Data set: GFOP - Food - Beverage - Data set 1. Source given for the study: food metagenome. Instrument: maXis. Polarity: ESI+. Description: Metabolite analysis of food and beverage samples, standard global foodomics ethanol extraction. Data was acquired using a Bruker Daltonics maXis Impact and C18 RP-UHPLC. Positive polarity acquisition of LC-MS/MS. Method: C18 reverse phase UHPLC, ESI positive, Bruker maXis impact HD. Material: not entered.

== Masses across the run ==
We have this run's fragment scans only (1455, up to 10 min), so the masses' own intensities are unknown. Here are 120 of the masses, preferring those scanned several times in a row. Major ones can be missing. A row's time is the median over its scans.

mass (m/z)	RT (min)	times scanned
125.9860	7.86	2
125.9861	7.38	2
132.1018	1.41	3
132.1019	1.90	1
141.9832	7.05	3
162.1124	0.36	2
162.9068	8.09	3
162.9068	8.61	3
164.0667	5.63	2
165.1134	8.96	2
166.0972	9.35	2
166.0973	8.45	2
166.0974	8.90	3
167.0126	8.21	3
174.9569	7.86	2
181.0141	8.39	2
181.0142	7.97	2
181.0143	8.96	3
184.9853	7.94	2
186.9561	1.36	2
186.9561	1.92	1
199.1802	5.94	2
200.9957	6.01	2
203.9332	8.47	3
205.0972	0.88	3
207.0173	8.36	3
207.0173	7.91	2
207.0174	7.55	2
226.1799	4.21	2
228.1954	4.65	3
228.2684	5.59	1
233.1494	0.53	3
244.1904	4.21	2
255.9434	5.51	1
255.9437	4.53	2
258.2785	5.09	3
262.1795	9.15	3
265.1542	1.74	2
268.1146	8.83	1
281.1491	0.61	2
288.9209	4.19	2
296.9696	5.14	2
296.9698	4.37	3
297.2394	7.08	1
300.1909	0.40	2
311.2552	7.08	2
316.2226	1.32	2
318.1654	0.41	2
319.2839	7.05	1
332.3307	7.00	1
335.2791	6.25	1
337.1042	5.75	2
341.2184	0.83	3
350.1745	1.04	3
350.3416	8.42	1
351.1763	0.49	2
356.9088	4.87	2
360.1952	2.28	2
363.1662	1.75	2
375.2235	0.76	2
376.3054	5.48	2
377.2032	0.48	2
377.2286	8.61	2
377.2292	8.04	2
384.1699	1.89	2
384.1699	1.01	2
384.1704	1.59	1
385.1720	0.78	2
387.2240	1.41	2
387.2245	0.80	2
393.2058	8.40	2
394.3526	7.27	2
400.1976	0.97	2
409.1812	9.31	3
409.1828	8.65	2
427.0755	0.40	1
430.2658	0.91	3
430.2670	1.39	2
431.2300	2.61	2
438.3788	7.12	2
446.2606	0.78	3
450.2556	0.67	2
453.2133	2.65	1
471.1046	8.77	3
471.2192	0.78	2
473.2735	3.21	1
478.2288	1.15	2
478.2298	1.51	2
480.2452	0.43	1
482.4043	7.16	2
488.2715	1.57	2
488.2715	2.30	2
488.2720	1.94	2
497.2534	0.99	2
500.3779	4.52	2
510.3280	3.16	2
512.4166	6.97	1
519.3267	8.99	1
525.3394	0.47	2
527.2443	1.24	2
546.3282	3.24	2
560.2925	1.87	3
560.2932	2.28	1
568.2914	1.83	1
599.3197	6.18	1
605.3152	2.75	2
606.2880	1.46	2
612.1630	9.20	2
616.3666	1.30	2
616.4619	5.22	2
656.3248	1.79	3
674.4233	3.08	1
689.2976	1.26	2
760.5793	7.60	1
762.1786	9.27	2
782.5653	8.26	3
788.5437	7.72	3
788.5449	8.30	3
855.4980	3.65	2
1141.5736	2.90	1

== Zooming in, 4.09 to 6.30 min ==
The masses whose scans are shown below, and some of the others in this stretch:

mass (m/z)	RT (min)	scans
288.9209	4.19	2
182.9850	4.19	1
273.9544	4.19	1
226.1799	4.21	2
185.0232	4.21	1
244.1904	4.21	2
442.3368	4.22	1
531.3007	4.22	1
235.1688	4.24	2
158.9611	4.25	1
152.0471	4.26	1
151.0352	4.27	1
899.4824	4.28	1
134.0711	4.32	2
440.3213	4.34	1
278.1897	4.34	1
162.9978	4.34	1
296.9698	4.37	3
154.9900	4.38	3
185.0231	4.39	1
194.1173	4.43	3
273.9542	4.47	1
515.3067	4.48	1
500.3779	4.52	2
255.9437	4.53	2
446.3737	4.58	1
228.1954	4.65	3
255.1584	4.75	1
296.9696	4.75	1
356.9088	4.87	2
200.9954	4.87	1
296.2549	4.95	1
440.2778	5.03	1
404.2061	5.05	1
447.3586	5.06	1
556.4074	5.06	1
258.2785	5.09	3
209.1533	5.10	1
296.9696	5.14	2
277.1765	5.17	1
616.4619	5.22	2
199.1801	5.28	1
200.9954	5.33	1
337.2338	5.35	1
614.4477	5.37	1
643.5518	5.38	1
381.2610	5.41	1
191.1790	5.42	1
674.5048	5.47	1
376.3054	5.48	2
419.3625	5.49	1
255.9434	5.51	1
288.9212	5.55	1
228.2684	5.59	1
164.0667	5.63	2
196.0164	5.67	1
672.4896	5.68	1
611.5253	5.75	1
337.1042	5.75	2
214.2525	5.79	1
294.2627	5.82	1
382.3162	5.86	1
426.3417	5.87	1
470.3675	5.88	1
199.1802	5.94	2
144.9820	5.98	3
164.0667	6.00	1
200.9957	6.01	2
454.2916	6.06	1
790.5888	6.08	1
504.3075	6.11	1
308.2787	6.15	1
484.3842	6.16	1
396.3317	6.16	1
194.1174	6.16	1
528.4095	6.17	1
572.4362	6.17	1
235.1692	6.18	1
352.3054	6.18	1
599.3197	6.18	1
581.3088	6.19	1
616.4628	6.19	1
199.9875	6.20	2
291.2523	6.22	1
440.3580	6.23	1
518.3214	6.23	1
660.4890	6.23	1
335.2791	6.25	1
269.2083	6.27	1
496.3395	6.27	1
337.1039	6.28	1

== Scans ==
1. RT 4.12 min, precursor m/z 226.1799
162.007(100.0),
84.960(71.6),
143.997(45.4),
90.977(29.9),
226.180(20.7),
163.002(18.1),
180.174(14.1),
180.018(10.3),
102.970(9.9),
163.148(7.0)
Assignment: Best ion formula, uncertain: C13H24NO2+. This scan alone may not settle the call. Much of the strong signal is not assigned to this ion.

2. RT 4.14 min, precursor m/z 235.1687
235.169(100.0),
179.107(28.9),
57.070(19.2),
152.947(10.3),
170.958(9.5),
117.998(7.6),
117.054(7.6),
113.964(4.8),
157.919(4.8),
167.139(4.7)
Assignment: Best ion formula, uncertain: C15H23O2+. This spectrum alone may not be enough to confirm it.

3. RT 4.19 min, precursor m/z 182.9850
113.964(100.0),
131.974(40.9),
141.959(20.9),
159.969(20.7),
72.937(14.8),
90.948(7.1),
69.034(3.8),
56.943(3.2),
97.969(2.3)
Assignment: Reads as inorganic or metal-containing ion. Estimated probability 0.80.

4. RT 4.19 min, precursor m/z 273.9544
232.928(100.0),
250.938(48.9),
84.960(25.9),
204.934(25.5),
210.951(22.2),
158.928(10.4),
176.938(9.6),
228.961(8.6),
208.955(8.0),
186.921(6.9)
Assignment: Reads as inorganic or metal-containing ion. Estimated probability 0.80.

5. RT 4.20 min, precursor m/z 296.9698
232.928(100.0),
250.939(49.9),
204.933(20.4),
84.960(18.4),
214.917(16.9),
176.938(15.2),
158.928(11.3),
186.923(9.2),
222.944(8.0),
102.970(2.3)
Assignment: Reads as inorganic or metal-containing ion. Estimated probability 0.80.

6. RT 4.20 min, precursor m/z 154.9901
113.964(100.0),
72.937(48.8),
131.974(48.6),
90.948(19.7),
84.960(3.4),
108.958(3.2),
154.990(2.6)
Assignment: Reads as inorganic or metal-containing ion. Estimated probability 0.80.

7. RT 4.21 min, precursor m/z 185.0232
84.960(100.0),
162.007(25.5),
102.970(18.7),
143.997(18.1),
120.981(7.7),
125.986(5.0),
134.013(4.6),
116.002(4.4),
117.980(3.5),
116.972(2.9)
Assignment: Likely calcium adduct ion: CaC5H9N2O3+. Estimated probability 0.93.

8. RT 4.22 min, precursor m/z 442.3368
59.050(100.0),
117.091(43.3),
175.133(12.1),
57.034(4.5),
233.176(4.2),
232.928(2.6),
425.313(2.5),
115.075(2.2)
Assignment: Likely PPG (7), CC(O)COC(C)COC(C)COC(C)COC(C)COC(C)COC(C)CO (C21H44O8, [M+NH4]+). Estimated probability 0.86. Likely class: Organooxygen compounds.
Peak formulas, by exact mass:
- 233.176 C12H25O4+
- 175.133 C9H19O3+
- 117.091 C6H13O2+
- 59.050 C3H7O+
- 57.034 C3H5O+
Possible structures for C21H44O8 [M+NH4]+ (probability):
- PPG (7), CC(O)COC(C)COC(C)COC(C)COC(C)COC(C)COC(C)CO, p=86%
- CC(O)COCC(C)OCC(C)OCC(C)OCC(C)OCC(C)OCC(C)O, p=3%
- something else, p=11%

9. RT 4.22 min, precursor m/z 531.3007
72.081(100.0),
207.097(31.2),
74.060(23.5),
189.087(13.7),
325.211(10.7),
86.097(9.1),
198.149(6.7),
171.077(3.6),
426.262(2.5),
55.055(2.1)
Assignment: Low-mass fragments fit 86.097 C5H12N+, 74.060 C3H8NO+, 72.081 C4H10N+.

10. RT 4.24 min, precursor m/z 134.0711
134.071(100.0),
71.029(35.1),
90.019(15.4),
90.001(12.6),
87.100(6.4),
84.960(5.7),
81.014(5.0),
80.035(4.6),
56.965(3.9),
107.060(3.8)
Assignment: Best ion formula, uncertain: C7H8N3+. This spectrum alone may not be enough to confirm it.

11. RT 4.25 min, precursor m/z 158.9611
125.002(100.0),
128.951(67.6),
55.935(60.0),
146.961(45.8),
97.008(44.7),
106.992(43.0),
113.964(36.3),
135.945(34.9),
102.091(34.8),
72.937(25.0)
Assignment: Reads as inorganic or metal-containing ion. Estimated probability 0.80.

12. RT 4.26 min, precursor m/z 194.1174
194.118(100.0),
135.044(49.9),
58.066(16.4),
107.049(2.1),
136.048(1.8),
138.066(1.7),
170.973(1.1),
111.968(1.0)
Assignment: Tentatively (4-carboxyphenyl)methyl-trimethylazanium, C[N+](C)(C)Cc1ccc(C(=O)O)cc1 (C11H16NO2, [M]+). Estimated probability 0.58.
Peak formulas, by exact mass:
- 194.118 precursor
- 135.044 C8H7O2+ (C3H9N lost)
- 107.049 C7H7O+ (C4H9NO lost)
- 58.066 C3H8N+
Possible structures for C11H16NO2 [M]+ (probability):
- (4-carboxyphenyl)methyl-trimethylazanium, C[N+](C)(C)Cc1ccc(C(=O)O)cc1, p=58%
- (3-carboxyphenyl)methyl-trimethylazanium, C[N+](C)(C)Cc1cccc(C(=O)O)c1, p=6%
- something else, p=36%

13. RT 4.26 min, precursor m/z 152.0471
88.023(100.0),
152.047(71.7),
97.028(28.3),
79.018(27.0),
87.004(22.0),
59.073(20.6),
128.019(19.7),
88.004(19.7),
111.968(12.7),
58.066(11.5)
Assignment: Low-mass fragments fit 97.028 C5H5O2+, 79.018 C5H3O+, 58.066 C3H8N+.

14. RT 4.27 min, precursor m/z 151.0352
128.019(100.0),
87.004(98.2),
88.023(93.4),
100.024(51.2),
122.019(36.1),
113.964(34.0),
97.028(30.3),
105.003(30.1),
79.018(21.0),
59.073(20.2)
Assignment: Likely magnesium adduct ion: MgC5H7N2O2+. Estimated probability 0.64.

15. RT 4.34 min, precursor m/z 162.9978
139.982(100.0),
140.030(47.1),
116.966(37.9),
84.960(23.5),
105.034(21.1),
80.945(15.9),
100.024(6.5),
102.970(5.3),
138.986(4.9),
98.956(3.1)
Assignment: Reads as inorganic or metal-containing ion. Estimated probability 0.80.

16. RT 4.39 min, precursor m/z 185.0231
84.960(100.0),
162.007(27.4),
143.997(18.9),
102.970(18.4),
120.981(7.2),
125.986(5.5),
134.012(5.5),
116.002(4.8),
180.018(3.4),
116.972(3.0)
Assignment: Likely calcium adduct ion: CaC5H9N2O3+. Estimated probability 0.93.

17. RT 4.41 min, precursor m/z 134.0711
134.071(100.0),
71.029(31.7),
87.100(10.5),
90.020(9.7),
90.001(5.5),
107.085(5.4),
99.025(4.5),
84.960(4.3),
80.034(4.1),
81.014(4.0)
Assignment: Not annotated.

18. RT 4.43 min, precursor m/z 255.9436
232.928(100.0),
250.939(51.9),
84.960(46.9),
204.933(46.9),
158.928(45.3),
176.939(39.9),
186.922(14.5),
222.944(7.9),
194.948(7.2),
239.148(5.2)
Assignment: Reads as inorganic or metal-containing ion. Estimated probability 0.80.

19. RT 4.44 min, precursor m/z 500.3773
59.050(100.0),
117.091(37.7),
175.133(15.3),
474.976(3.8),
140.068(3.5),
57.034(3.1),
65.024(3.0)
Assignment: Likely PPG (8), CC(O)COC(C)COC(C)COC(C)COC(C)COC(C)COC(C)COC(C)CO (C24H50O9, [M+NH4]+). Estimated probability 0.72. Likely class: Organooxygen compounds.
Peak formulas, by exact mass:
- 175.133 C9H19O3+
- 117.091 C6H13O2+
- 59.050 C3H7O+
Possible structures for C24H50O9 [M+NH4]+ (probability):
- PPG (8), CC(O)COC(C)COC(C)COC(C)COC(C)COC(C)COC(C)COC(C)CO, p=72%
- CC(O)COC(C)COC(C)COC(C)COCC(C)OCC(C)OCC(C)OCC(C)O, p=6%
- something else, p=22%

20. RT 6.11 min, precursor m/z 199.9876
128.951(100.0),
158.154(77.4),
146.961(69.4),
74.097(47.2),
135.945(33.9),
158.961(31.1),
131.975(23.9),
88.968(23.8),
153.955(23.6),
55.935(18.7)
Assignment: Reads as inorganic or metal-containing ion. Estimated probability 0.80.

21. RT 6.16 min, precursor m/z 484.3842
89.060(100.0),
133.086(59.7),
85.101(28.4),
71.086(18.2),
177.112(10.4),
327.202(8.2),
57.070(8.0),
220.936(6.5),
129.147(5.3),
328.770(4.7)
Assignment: Tentatively CCCCCCCCCCOCCOCCOCCOCCOCCOCCOCCO or a related isomer (C24H50O8, [M+NH4]+). Estimated probability 0.63. Likely class: Organooxygen compounds.
Peak formulas, by exact mass:
- 327.202 C14H31O8+
- 177.112 C8H17O4+
- 133.086 C6H13O3+
- 89.060 C4H9O2+
- 85.101 C6H13+
- 71.086 C5H11+
- 57.070 C4H9+

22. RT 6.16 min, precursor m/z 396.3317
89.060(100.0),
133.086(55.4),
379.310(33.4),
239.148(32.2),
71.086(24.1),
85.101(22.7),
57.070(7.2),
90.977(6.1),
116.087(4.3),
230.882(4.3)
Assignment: Tentatively 2-[2-[2-[2-(2-decoxyethoxy)ethoxy]ethoxy]ethoxy]ethanol, CCCCCCCCCCOCCOCCOCCOCCOCCO or a related isomer (C20H42O6, [M+NH4]+). Estimated probability 0.51. Likely class: Organooxygen compounds.
Peak formulas, by exact mass:
- 239.148 C10H23O6+
- 133.086 C6H13O3+
- 89.060 C4H9O2+
- 85.101 C6H13+
- 71.086 C5H11+
- 57.070 C4H9+

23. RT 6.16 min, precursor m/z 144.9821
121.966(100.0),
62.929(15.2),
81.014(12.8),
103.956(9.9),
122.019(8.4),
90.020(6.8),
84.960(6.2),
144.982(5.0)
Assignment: Reads as inorganic or metal-containing ion. Estimated probability 0.80.

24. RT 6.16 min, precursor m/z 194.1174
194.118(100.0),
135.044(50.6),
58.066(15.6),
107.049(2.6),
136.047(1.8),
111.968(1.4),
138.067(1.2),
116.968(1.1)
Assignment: Tentatively (4-carboxyphenyl)methyl-trimethylazanium, C[N+](C)(C)Cc1ccc(C(=O)O)cc1 (C11H16NO2, [M]+). Estimated probability 0.58.
Peak formulas, by exact mass:
- 194.118 precursor
- 135.044 C8H7O2+ (C3H9N lost)
- 107.049 C7H7O+ (C4H9NO lost)
- 58.066 C3H8N+
Possible structures for C11H16NO2 [M]+ (probability):
- (4-carboxyphenyl)methyl-trimethylazanium, C[N+](C)(C)Cc1ccc(C(=O)O)cc1, p=58%
- (3-carboxyphenyl)methyl-trimethylazanium, C[N+](C)(C)Cc1cccc(C(=O)O)c1, p=6%
- something else, p=36%

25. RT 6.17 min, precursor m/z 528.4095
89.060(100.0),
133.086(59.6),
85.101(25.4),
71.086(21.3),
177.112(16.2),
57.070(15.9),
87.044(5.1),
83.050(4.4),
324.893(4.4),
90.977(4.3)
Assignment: Tentatively CCCCCCCCCCOCCOCCOCCOCCOCCOCCOCCOCCO or a related isomer (C26H54O9, [M+NH4]+). Estimated probability 0.68. Likely class: Organooxygen compounds.
Peak formulas, by exact mass:
- 177.112 C8H17O4+
- 133.086 C6H13O3+
- 89.060 C4H9O2+
- 87.044 C4H7O2+
- 85.101 C6H13+
- 83.050 C5H7O+
- 71.086 C5H11+
- 57.070 C4H9+

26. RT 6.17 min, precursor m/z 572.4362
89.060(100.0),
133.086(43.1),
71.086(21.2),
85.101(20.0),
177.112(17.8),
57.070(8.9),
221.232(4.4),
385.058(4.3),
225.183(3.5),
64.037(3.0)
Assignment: Tentatively CCCCCCCCCCOCCOCCOCCOCCOCCOCCOCCOCCOCCO or a related isomer (C28H58O10, [M+NH4]+). Estimated probability 0.52. Likely class: Organooxygen compounds.
Peak formulas, by exact mass:
- 177.112 C8H17O4+
- 133.086 C6H13O3+
- 89.060 C4H9O2+
- 85.101 C6H13+
- 71.086 C5H11+
- 57.070 C4H9+

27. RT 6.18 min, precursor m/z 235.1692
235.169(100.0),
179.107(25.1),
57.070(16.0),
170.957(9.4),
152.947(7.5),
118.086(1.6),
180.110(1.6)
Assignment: Tentatively 3,5-Ditert-butyl-4-hydroxybenzaldehyde, CC(C)(C)c1cc(C=O)cc(C(C)(C)C)c1O or a related isomer (C15H22O2, [M+H]+). Estimated probability 0.56.
Peak formulas, by exact mass:
- 235.169 precursor
- 179.107 C11H15O2+ (C4H8 lost)
- 57.070 C4H9+
Possible structures for C15H22O2 [M+H]+ (probability):
- 3,5-Ditert-butyl-4-hydroxybenzaldehyde, CC(C)(C)c1cc(C=O)cc(C(C)(C)C)c1O, p=34%
- 3,5-Di-tert-butylsalicylaldehyde, CC(C)(C)c1cc(C=O)c(O)c(C(C)(C)C)c1, p=19%
- 3,5-Di-tert-butylbenzoic acid, CC(C)(C)c1cc(C(=O)O)cc(C(C)(C)C)c1, p=3%
- something else, p=44%

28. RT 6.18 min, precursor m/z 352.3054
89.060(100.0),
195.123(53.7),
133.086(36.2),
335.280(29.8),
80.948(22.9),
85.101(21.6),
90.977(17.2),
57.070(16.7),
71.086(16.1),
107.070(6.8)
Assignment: Tentatively 2-[2-[2-(2-decoxyethoxy)ethoxy]ethoxy]ethanol, CCCCCCCCCCOCCOCCOCCOCCO or a related isomer (C18H38O5, [M+NH4]+). Estimated probability 0.62. Likely class: Organooxygen compounds.
Peak formulas, by exact mass:
- 335.280 C18H39O5+ (NH3 lost)
- 195.123 C8H19O5+
- 107.070 C4H11O3+
- 85.101 C6H13+
- 71.086 C5H11+
- 57.070 C4H9+

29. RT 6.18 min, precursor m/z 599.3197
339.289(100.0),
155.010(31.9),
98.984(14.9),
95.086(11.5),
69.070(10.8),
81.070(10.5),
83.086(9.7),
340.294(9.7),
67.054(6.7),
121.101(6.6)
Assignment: Lipid LPI 18:1 (C27H51O12P, [M+H]+); chains and positions are not fixed. Estimated probability 0.96.
Peak formulas, by exact mass:
- 339.289 C21H39O3+
- 155.010 C3H8O5P+
- 121.101 C9H13+
- 98.984 H4O4P+
- 95.086 C7H11+
- 83.086 C6H11+
- 81.070 C6H9+
- 69.070 C5H9+
- 67.054 C5H7+

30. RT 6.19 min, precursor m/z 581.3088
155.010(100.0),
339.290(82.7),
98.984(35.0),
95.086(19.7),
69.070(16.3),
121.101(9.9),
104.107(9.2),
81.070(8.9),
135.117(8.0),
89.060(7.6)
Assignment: Elutes with scan 29, and the two masses fit one molecule, C27H51O12P, as [M+H]+ there and [M+H-H2O]+ here. A weak lead: LPI 18:1, C27H51O12P, [M+H-H2O]+. Estimated probability 0.54.
Peak formulas, by exact mass:
- 339.290 C21H39O3+
- 155.010 C3H8O5P+
- 135.117 C10H15+
- 121.101 C9H13+
- 98.984 H4O4P+
- 95.086 C7H11+
- 89.060 C4H9O2+
- 81.070 C6H9+
- 69.070 C5H9+

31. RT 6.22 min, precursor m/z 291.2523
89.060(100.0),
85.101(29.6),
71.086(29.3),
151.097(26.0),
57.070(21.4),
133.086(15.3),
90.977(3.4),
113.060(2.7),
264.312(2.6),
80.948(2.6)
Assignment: [M+H]+ of C16H34O4; probably 2-[2-(2-decoxyethoxy)ethoxy]ethanol, CCCCCCCCCCOCCOCCOCCO or a near isomer. Estimated probability 0.73. Likely class: Organooxygen compounds.
Peak formulas, by exact mass:
- 151.097 C6H15O4+
- 85.101 C6H13+
- 71.086 C5H11+
- 57.070 C4H9+

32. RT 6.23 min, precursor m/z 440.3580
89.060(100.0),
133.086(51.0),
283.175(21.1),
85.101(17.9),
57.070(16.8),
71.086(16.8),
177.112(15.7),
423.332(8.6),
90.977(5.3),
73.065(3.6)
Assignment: Tentatively CCCCCCCCCCOCCOCCOCCOCCOCCOCCO or a related isomer (C22H46O7, [M+NH4]+). Estimated probability 0.64. Likely class: Organooxygen compounds.
Peak formulas, by exact mass:
- 423.332 C22H47O7+ (NH3 lost)
- 283.175 C12H27O7+
- 177.112 C8H17O4+
- 133.086 C6H13O3+
- 89.060 C4H9O2+
- 85.101 C6H13+
- 71.086 C5H11+
- 57.070 C4H9+

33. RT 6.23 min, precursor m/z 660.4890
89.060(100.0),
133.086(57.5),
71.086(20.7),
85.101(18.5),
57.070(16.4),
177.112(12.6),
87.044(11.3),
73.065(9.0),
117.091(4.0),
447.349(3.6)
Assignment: Tentatively CCCCCCCCCCOCCOCCOCCOCCOCCOCCOCCOCCOCCOCCOCCO or a related isomer (C32H66O12, [M+NH4]+). Estimated probability 0.61. Likely class: Organooxygen compounds.
Peak formulas, by exact mass:
- 177.112 C8H17O4+
- 133.086 C6H13O3+
- 117.091 C6H13O2+
- 89.060 C4H9O2+
- 87.044 C4H7O2+
- 85.101 C6H13+
- 73.065 C4H9O+
- 71.086 C5H11+
- 57.070 C4H9+

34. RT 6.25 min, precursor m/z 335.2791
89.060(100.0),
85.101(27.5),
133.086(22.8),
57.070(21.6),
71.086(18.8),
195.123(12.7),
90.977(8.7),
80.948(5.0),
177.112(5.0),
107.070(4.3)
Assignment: Elutes with scan 28, and the two masses fit one molecule, C18H38O5, as [M+NH4]+ there and [M+H]+ here. Tentatively 2-[2-[2-(2-decoxyethoxy)ethoxy]ethoxy]ethanol, CCCCCCCCCCOCCOCCOCCOCCO or a related isomer (C18H38O5, [M+H]+). Estimated probability 0.69. Likely class: Organooxygen compounds.
Peak formulas, by exact mass:
- 195.123 C8H19O5+
- 107.070 C4H11O3+
- 85.101 C6H13+
- 71.086 C5H11+
- 57.070 C4H9+

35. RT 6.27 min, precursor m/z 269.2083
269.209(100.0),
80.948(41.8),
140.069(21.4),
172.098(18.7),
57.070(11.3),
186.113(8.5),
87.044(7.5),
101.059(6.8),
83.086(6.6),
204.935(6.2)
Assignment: Low-mass fragments fit 57.070 C4H9+.

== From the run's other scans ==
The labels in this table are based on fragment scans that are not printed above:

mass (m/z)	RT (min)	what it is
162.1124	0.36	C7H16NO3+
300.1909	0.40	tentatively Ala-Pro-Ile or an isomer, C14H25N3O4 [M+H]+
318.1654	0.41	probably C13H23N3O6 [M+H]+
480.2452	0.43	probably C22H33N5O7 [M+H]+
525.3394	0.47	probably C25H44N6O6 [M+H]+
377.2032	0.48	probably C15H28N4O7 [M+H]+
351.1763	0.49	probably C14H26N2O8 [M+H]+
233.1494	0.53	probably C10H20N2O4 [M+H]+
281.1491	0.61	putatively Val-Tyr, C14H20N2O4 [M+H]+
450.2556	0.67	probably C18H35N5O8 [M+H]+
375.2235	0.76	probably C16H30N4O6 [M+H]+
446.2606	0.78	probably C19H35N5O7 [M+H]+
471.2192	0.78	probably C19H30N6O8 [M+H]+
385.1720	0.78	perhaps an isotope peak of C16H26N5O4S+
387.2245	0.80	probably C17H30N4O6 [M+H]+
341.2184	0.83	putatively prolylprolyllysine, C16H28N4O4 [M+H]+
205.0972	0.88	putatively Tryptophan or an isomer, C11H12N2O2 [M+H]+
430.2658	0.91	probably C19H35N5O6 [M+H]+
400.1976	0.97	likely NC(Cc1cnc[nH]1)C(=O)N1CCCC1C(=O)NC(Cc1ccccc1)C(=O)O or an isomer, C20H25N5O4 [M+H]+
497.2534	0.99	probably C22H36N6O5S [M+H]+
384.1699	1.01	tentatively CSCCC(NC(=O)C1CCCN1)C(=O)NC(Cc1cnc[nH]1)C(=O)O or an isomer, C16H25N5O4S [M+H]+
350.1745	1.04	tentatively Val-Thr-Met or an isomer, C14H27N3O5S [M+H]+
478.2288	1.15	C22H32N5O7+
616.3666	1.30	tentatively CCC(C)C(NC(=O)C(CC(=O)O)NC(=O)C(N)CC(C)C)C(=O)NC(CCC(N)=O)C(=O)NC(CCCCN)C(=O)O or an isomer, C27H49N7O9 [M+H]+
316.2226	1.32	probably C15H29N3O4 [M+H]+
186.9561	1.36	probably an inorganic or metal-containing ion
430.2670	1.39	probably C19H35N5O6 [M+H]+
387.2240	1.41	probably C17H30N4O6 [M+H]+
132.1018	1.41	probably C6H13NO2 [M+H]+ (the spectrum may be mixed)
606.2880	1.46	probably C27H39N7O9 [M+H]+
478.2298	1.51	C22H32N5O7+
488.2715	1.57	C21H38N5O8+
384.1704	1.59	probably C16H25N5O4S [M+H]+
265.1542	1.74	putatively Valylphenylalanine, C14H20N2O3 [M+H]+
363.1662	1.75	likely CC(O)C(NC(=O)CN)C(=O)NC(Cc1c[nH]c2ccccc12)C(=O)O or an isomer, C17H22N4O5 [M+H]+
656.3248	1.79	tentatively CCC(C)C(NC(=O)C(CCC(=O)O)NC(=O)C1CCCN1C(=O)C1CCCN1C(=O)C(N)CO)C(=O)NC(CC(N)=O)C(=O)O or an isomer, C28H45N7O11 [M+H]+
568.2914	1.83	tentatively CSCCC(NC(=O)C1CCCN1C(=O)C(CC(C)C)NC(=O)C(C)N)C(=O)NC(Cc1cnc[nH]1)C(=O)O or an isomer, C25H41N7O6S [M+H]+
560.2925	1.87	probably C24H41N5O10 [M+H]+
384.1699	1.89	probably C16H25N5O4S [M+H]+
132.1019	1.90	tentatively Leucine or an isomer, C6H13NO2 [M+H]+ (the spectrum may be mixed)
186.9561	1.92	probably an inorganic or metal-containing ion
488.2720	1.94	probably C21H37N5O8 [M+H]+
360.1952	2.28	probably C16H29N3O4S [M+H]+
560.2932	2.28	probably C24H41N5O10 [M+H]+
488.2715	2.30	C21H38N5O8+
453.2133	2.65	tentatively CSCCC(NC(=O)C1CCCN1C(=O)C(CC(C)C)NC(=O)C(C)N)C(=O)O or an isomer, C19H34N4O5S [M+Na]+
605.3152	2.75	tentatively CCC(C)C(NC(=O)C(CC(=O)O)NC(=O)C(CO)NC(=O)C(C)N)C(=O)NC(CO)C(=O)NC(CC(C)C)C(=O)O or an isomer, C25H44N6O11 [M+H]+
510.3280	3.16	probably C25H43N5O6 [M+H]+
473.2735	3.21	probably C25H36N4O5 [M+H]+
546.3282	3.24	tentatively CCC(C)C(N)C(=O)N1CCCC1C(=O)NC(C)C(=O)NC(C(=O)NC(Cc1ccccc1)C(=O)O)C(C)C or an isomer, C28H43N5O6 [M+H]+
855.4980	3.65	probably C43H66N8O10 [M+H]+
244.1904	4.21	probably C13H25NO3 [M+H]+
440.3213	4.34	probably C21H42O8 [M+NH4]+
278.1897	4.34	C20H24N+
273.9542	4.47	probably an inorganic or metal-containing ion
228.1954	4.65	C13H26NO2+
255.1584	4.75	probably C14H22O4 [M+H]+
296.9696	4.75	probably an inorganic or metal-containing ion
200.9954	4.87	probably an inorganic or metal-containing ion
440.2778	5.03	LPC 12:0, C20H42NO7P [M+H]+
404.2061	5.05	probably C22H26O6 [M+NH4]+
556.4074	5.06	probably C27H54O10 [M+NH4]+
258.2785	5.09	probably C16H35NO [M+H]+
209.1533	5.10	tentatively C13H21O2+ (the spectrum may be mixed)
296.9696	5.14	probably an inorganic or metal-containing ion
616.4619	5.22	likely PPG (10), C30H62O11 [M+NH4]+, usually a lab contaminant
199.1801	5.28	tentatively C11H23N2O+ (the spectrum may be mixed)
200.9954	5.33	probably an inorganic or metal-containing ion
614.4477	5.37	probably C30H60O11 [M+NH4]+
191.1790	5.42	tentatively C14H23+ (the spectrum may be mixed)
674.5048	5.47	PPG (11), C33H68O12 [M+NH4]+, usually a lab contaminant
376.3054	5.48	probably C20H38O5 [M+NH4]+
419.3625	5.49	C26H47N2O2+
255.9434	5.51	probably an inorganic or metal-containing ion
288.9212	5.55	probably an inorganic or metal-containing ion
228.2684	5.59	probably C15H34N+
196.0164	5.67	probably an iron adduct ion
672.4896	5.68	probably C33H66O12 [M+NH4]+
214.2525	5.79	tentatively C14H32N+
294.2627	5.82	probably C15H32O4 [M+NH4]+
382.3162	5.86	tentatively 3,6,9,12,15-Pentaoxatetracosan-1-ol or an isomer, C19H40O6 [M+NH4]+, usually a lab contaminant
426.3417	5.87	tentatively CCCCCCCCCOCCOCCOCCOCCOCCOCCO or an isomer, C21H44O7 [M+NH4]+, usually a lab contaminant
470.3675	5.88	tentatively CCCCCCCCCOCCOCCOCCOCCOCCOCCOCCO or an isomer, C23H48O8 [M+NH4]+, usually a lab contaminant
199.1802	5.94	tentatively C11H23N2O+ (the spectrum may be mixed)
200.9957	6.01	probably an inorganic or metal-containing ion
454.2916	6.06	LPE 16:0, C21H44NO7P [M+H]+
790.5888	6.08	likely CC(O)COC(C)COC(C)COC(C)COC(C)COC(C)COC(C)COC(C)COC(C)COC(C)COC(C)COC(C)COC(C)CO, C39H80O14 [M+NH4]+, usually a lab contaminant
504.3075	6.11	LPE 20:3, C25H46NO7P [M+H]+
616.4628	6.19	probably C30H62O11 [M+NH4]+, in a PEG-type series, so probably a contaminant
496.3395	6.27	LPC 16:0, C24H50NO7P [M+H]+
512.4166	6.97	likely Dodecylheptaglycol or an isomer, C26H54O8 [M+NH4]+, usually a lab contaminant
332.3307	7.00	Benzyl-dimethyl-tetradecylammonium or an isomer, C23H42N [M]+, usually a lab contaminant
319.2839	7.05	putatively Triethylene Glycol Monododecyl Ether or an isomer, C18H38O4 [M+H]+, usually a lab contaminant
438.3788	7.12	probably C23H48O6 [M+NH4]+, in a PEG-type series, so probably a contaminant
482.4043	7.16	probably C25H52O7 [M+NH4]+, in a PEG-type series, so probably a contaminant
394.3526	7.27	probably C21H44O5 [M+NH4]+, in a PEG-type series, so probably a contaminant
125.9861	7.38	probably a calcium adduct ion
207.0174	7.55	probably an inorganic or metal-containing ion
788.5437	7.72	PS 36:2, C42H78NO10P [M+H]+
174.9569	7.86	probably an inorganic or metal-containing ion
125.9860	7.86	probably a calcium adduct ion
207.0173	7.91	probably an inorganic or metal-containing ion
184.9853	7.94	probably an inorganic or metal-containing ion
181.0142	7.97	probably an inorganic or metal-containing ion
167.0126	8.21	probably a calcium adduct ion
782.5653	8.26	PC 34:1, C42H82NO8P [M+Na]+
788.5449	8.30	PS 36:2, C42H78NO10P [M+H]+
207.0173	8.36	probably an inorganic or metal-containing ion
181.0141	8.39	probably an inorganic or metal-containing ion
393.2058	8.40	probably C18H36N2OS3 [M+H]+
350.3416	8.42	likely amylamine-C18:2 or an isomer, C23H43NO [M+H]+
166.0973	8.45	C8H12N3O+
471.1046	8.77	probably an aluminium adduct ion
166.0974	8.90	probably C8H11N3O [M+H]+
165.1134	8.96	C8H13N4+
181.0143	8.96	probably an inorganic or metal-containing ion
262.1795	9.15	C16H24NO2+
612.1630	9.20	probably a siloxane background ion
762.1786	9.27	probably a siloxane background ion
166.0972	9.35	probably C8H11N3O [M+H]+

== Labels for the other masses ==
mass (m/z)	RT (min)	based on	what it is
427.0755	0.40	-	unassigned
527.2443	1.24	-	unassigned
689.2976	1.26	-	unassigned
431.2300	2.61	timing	probably [M+H]+ of the molecule that gives 453.2133 (C19H34N4O5S)
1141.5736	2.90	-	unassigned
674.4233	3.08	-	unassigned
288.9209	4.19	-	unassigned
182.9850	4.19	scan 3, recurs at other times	probably an inorganic or metal-containing ion (perhaps background, or a peak's tail)
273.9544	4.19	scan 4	probably an inorganic or metal-containing ion
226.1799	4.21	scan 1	tentatively C13H24NO2+ (the spectrum may be mixed)
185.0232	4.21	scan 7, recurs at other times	probably a calcium adduct ion (perhaps background, or a peak's tail)
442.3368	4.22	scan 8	likely PPG (7), C21H44O8 [M+NH4]+, usually a lab contaminant
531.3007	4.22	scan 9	unassigned
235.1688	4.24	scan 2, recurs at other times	tentatively C15H23O2+ (perhaps background, or a peak's tail)
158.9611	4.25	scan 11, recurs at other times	probably an inorganic or metal-containing ion (perhaps background, or a peak's tail)
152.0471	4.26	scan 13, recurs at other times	unassigned (perhaps background, or a peak's tail)
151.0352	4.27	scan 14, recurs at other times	probably a magnesium adduct ion (perhaps background, or a peak's tail)
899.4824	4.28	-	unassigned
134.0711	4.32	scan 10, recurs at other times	tentatively C7H8N3+ (perhaps background, or a peak's tail)
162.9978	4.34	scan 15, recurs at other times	probably an inorganic or metal-containing ion (perhaps background, or a peak's tail)
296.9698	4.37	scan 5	probably an inorganic or metal-containing ion
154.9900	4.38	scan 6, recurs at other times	probably an inorganic or metal-containing ion (perhaps background, or a peak's tail)
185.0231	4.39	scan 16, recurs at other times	probably a calcium adduct ion (perhaps background, or a peak's tail)
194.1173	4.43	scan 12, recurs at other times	tentatively (4-carboxyphenyl)methyl-trimethylazanium, C11H16NO2 [M]+, usually a lab contaminant (perhaps background, or a peak's tail)
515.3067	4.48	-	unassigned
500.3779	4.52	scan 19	likely PPG (8), C24H50O9 [M+NH4]+, usually a lab contaminant
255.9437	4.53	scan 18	probably an inorganic or metal-containing ion
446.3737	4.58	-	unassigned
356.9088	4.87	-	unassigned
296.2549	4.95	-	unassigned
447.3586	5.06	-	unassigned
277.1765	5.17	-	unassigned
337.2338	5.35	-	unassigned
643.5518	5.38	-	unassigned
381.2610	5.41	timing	probably [M+Na]+ of the molecule that gives 376.3054 (C20H38O5)
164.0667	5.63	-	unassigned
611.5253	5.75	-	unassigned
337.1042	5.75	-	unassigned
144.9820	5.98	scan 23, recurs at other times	probably an inorganic or metal-containing ion (perhaps background, or a peak's tail)
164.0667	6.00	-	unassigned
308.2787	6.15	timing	probably [M+NH4]+ of the molecule that gives 291.2523 (likely 2-[2-(2-decoxyethoxy)ethoxy]ethanol or an isomer), usually a lab contaminant
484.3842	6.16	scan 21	tentatively CCCCCCCCCCOCCOCCOCCOCCOCCOCCOCCO or an isomer, C24H50O8 [M+NH4]+, usually a lab contaminant
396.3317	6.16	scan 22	tentatively 2-[2-[2-[2-(2-decoxyethoxy)ethoxy]ethoxy]ethoxy]ethanol or an isomer, C20H42O6 [M+NH4]+, usually a lab contaminant
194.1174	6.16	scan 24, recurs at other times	tentatively (4-carboxyphenyl)methyl-trimethylazanium, C11H16NO2 [M]+, usually a lab contaminant (perhaps background, or a peak's tail)
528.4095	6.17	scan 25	tentatively CCCCCCCCCCOCCOCCOCCOCCOCCOCCOCCOCCO or an isomer, C26H54O9 [M+NH4]+, usually a lab contaminant
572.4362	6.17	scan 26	tentatively CCCCCCCCCCOCCOCCOCCOCCOCCOCCOCCOCCOCCO or an isomer, C28H58O10 [M+NH4]+, usually a lab contaminant
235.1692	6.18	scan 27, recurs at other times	tentatively 3,5-Ditert-butyl-4-hydroxybenzaldehyde or an isomer, C15H22O2 [M+H]+, usually a lab contaminant (perhaps background, or a peak's tail)
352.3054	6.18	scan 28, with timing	probably [M+NH4]+ of the molecule that gives 335.2791 (C18H38O5), usually a lab contaminant
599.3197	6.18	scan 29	LPI 18:1, C27H51O12P [M+H]+
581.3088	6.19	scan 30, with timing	probably [M+H-H2O]+ of the molecule that gives 599.3197 (LPI 18:1)
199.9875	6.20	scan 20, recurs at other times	probably an inorganic or metal-containing ion (perhaps background, or a peak's tail)
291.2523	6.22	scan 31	likely 2-[2-(2-decoxyethoxy)ethoxy]ethanol or an isomer, C16H34O4 [M+H]+, usually a lab contaminant
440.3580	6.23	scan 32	tentatively CCCCCCCCCCOCCOCCOCCOCCOCCOCCO or an isomer, C22H46O7 [M+NH4]+, usually a lab contaminant
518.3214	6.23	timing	probably [M+Na]+ of the molecule that gives 496.3395 (LPC 16:0)
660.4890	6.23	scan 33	tentatively CCCCCCCCCCOCCOCCOCCOCCOCCOCCOCCOCCOCCOCCOCCO or an isomer, C32H66O12 [M+NH4]+, usually a lab contaminant
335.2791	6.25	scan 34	tentatively 2-[2-[2-(2-decoxyethoxy)ethoxy]ethoxy]ethanol or an isomer, C18H38O5 [M+H]+, usually a lab contaminant
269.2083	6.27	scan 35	unassigned
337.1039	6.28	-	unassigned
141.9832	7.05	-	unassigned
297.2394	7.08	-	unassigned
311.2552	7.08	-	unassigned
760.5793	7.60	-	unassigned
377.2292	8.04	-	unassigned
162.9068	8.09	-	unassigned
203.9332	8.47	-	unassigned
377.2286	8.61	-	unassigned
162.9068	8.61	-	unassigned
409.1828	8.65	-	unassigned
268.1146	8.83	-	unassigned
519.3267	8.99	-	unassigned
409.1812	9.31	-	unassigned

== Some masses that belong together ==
- At 2.65 min, 2 masses probably come from one molecule, tentatively CSCCC(NC(=O)C1CCCN1C(=O)C(CC(C)C)NC(=O)C(C)N)C(=O)O or an isomer (C19H34N4O5S): 453.2133 [M+Na]+ and 431.2300 [M+H]+.
- At 5.48 min, 2 masses probably come from one molecule, C20H38O5: 376.3054 [M+NH4]+ and 381.2610 [M+Na]+.
- At 6.18 min, 2 masses probably come from one molecule, LPI 18:1 (C27H51O12P): 599.3197 [M+H]+ and 581.3088 [M+H-H2O]+.
- At 6.22 min, 2 masses probably come from one molecule, likely 2-[2-(2-decoxyethoxy)ethoxy]ethanol or an isomer (C16H34O4), usually a lab contaminant: 291.2523 [M+H]+ and 308.2787 [M+NH4]+.
- At 6.25 min, 2 masses probably come from one molecule, tentatively 2-[2-[2-(2-decoxyethoxy)ethoxy]ethoxy]ethanol or an isomer (C18H38O5), usually a lab contaminant: 335.2791 [M+H]+ and 352.3054 [M+NH4]+.
- At 6.27 min, 2 masses probably come from one molecule, LPC 16:0 (C24H50NO7P): 496.3395 [M+H]+ and 518.3214 [M+Na]+.